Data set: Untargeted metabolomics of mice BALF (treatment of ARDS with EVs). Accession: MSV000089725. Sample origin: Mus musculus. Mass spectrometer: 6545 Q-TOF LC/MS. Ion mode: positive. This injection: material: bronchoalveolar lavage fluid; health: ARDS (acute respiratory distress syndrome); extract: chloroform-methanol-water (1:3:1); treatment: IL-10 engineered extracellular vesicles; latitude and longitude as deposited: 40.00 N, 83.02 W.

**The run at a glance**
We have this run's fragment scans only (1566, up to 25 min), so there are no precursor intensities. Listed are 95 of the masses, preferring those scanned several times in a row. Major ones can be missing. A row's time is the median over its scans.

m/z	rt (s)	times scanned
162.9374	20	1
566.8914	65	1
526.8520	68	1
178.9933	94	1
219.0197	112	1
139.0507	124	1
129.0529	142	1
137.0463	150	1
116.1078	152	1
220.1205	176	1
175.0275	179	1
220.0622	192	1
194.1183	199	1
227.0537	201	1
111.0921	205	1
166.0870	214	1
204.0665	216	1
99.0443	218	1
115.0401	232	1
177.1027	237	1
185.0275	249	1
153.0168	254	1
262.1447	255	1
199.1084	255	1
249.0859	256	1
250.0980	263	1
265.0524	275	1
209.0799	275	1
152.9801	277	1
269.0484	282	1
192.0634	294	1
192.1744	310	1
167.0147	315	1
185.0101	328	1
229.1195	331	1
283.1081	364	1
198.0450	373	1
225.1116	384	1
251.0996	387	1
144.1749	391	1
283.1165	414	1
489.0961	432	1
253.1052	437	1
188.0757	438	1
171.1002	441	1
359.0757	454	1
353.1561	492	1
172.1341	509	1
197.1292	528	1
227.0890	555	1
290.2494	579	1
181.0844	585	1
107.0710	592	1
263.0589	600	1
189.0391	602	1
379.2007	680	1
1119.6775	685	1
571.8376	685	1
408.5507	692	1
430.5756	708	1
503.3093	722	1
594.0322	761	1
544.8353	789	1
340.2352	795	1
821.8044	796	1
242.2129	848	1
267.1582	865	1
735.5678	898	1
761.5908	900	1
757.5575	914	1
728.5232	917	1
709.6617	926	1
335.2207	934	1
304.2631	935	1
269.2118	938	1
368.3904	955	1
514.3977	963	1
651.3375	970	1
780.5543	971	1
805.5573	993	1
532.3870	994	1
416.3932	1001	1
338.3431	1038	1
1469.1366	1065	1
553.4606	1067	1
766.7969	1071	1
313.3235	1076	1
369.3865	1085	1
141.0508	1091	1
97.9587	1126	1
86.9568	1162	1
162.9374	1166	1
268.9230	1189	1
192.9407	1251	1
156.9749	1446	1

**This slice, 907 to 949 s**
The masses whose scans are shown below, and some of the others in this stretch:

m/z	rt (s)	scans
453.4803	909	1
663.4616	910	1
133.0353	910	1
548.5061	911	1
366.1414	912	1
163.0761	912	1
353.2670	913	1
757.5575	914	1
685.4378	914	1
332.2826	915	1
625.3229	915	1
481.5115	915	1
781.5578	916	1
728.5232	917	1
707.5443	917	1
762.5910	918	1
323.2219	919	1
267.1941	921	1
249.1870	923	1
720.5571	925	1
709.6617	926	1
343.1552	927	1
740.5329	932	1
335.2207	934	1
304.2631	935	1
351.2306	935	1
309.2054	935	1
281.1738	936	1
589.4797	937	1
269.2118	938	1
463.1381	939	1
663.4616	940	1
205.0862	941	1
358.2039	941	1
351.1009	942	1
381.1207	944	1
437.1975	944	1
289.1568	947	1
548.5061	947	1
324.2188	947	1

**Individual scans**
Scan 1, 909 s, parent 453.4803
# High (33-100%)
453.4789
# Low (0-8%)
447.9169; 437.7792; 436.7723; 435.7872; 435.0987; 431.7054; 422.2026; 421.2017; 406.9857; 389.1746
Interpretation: Composition C29H61N2O+; not identified further. This scan alone may not settle the call.

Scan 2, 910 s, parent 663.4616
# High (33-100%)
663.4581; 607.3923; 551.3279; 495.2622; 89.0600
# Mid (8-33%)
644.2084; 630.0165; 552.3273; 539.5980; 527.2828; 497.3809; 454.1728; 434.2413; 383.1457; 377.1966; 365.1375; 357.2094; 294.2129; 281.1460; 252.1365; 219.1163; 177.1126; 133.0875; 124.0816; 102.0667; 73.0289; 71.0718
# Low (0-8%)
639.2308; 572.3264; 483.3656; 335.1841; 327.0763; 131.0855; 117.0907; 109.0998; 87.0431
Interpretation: Ion formula probably C42H64O4P+. This scan alone may not settle the call.

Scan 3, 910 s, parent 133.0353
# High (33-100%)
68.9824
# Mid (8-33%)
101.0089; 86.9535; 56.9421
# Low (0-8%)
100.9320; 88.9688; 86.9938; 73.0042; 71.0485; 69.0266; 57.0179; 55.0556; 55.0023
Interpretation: Probably not a sample metabolite as such: magnesium adduct ion, MgC3H9O4+. (p = 0.74)

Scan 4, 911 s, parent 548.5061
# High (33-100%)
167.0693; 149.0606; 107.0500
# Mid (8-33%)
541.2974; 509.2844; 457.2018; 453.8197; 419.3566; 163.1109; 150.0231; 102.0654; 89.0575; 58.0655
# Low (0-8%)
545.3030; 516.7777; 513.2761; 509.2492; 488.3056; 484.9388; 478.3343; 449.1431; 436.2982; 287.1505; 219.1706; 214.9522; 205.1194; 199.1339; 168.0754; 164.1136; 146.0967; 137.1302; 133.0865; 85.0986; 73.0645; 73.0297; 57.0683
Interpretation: Tentatively Irganox 1076, CCCCCCCCCCCCCCCCCCOC(=O)CCc1cc(C(C)(C)C)c(O)c(C(C)(C)C)c1 or a related isomer (C35H62O3, [M+NH4]+). (p = 0.56). Likely class: Fatty Acyls.
Peaks: 73.0297 C3H5O2+; 73.0645 C4H9O+; 107.0500 C7H7O+; 149.0606 C9H9O2+; 163.1109 C11H15O+; 167.0693 C9H11O3+; 199.1339 C11H19O3+; 419.3566 C27H47O3+
Structure candidates for C35H62O3 [M+NH4]+, most likely first: Irganox 1076, CCCCCCCCCCCCCCCCCCOC(=O)CCc1cc(C(C)(C)C)c(O)c(C(C)(C)C)c1, p=45%; other, p=55%

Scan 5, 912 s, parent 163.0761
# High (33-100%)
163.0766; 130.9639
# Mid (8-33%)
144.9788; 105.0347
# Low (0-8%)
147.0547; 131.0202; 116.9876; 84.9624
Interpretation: Composition C10H11O2+; not identified further. This scan alone may not settle the call.

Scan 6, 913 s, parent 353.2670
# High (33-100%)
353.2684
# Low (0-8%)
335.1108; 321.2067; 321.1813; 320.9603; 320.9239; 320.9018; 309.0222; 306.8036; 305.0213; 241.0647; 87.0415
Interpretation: Composition C19H38NaO4+; not identified further. Another ion of the same compound would help confirm this.

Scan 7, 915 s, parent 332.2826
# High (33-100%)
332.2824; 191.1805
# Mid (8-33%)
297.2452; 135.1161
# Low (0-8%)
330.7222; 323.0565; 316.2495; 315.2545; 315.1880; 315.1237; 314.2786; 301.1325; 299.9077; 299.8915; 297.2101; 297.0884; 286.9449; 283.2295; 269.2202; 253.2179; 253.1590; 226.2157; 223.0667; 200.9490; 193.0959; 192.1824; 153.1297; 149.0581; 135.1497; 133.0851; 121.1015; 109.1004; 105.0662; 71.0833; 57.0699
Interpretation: Composition C18H38NO4+; not identified further. This scan alone may not settle the call.

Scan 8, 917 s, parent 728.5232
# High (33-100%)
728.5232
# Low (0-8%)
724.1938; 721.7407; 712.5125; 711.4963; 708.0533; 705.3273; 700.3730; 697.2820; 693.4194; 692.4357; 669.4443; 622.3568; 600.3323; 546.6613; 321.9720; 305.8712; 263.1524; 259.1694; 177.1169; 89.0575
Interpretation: Ion formula probably C38H76NNaO8P+. This scan alone may not settle the call.

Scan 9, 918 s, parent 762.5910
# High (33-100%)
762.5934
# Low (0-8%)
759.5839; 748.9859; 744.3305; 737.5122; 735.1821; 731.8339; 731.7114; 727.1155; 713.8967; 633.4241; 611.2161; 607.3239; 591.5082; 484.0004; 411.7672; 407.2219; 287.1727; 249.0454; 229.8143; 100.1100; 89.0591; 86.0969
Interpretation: Not annotated.

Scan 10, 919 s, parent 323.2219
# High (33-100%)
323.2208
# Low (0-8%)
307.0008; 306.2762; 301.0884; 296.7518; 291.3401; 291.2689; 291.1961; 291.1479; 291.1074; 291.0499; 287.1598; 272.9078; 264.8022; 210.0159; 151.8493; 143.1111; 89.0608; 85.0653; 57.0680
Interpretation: Mass differences fit CH4O to 291.1961.

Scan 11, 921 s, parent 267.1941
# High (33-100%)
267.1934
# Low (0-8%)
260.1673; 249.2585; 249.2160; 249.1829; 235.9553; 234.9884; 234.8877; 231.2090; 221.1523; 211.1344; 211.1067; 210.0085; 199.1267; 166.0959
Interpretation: Mass differences fit H2O to 249.1829, C2H6O to 221.1523.

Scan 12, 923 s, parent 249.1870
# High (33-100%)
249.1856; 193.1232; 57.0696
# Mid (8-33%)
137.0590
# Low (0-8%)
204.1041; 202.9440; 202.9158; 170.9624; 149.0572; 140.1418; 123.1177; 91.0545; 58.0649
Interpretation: [M+H]+ of C16H24O2, probably 3',5'-Bis(tert-butyl)-4'-hydroxyacetophenone, CC(=O)c1cc(C(C)(C)C)c(O)c(C(C)(C)C)c1. (p = 0.75).
Peaks: 57.0696 C4H9+ from *C(C)(C)C; 137.0590 C8H9O2+; 193.1232 C12H17O2+ from *c1cc(C(C)=O)cc(C(C)(C)C)c1O; 249.1856 C16H25O2+ precursor
Structure candidates for C16H24O2 [M+H]+, most likely first: 3',5'-Bis(tert-butyl)-4'-hydroxyacetophenone, CC(=O)c1cc(C(C)(C)C)c(O)c(C(C)(C)C)c1, p=75%; 1-(3,5-ditert-butyl-2-hydroxyphenyl)ethanone, CC(=O)c1cc(C(C)(C)C)cc(C(C)(C)C)c1O, p=3%; 7-tert-butyl-2,2,8-trimethyl-3,4-dihydrochromen-6-ol, Cc1c2c(cc(O)c1C(C)(C)C)CCC(C)(C)O2, p=3%; other, p=19%

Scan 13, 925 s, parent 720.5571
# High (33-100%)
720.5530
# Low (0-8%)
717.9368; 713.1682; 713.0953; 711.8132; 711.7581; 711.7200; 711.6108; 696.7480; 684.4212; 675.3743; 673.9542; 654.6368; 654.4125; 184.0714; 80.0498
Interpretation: Ion formula probably C39H79NO8P+.

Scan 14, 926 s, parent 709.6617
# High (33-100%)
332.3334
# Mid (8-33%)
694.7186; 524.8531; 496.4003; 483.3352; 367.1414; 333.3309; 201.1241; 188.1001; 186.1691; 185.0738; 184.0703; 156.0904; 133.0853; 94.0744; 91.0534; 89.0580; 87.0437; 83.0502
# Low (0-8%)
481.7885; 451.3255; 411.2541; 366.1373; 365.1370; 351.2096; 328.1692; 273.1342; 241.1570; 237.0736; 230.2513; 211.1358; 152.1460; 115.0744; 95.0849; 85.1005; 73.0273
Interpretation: No annotation.

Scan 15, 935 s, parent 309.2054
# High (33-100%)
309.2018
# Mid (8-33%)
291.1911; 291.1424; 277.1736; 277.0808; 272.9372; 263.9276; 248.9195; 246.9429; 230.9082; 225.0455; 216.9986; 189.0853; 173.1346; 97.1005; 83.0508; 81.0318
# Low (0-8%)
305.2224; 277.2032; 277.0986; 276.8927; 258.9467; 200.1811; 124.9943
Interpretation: Unknown.

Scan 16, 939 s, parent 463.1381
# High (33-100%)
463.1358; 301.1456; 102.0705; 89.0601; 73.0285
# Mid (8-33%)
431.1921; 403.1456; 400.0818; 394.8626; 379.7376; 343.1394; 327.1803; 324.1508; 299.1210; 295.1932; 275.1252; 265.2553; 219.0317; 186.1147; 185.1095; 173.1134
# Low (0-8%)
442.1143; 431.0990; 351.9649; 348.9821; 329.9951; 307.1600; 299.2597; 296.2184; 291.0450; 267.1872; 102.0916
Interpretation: Not annotated.

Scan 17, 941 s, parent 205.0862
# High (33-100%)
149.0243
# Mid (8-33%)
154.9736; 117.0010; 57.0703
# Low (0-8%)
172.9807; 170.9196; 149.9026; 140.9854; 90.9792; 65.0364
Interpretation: Composition C12H13O3+; not identified further. (p = 1.00). Likely class: Benzene and substituted derivatives.
Peaks: 57.0703 C4H9+; 149.0243 C8H5O3+

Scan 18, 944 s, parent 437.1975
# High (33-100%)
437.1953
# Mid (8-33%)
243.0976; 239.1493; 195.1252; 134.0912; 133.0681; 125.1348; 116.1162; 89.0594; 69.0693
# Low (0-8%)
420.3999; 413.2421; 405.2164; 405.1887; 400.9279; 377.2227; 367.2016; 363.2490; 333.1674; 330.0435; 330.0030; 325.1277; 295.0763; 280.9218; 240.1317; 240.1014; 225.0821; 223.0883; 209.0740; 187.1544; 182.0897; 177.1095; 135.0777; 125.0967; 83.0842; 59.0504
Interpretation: Unknown.

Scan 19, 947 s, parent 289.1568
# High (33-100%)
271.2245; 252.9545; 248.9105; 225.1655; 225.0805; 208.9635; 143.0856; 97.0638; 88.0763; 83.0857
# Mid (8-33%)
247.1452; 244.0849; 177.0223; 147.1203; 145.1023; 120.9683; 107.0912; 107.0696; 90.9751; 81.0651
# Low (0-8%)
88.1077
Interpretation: Ion formula probably C12H27NaO4P+. Another ion of the same compound would help confirm this.

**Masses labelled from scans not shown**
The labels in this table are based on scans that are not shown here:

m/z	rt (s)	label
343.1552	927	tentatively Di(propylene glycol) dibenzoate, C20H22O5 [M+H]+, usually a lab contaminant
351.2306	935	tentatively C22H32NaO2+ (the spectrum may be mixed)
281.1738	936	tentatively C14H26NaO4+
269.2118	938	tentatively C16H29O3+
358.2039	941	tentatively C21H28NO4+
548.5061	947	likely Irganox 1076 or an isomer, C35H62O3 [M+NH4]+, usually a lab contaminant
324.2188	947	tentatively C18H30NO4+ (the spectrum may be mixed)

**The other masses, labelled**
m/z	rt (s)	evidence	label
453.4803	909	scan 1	probably C29H61N2O+
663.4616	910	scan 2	tentatively C42H64O4P+
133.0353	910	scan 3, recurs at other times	probably a magnesium adduct ion (perhaps background, or a peak's tail)
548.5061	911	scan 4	tentatively Irganox 1076 or an isomer, C35H62O3 [M+NH4]+, usually a lab contaminant
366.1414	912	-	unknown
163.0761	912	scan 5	probably C10H11O2+
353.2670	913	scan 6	probably C19H38NaO4+
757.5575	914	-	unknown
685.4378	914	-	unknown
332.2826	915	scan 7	probably C18H38NO4+
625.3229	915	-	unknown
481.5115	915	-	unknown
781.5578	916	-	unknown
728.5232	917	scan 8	tentatively C38H76NNaO8P+
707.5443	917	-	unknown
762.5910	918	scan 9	unknown
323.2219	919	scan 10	unknown
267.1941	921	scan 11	unknown
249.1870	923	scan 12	likely 3',5'-Bis(tert-butyl)-4'-hydroxyacetophenone, C16H24O2 [M+H]+, usually a lab contaminant
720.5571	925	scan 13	tentatively C39H79NO8P+
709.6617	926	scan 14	unknown
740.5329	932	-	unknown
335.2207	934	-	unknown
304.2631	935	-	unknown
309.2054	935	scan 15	unknown
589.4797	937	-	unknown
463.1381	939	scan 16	unknown
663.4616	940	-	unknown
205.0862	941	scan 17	C12H13O3+
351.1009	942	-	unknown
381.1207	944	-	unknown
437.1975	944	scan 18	unknown
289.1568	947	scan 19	tentatively C12H27NaO4P+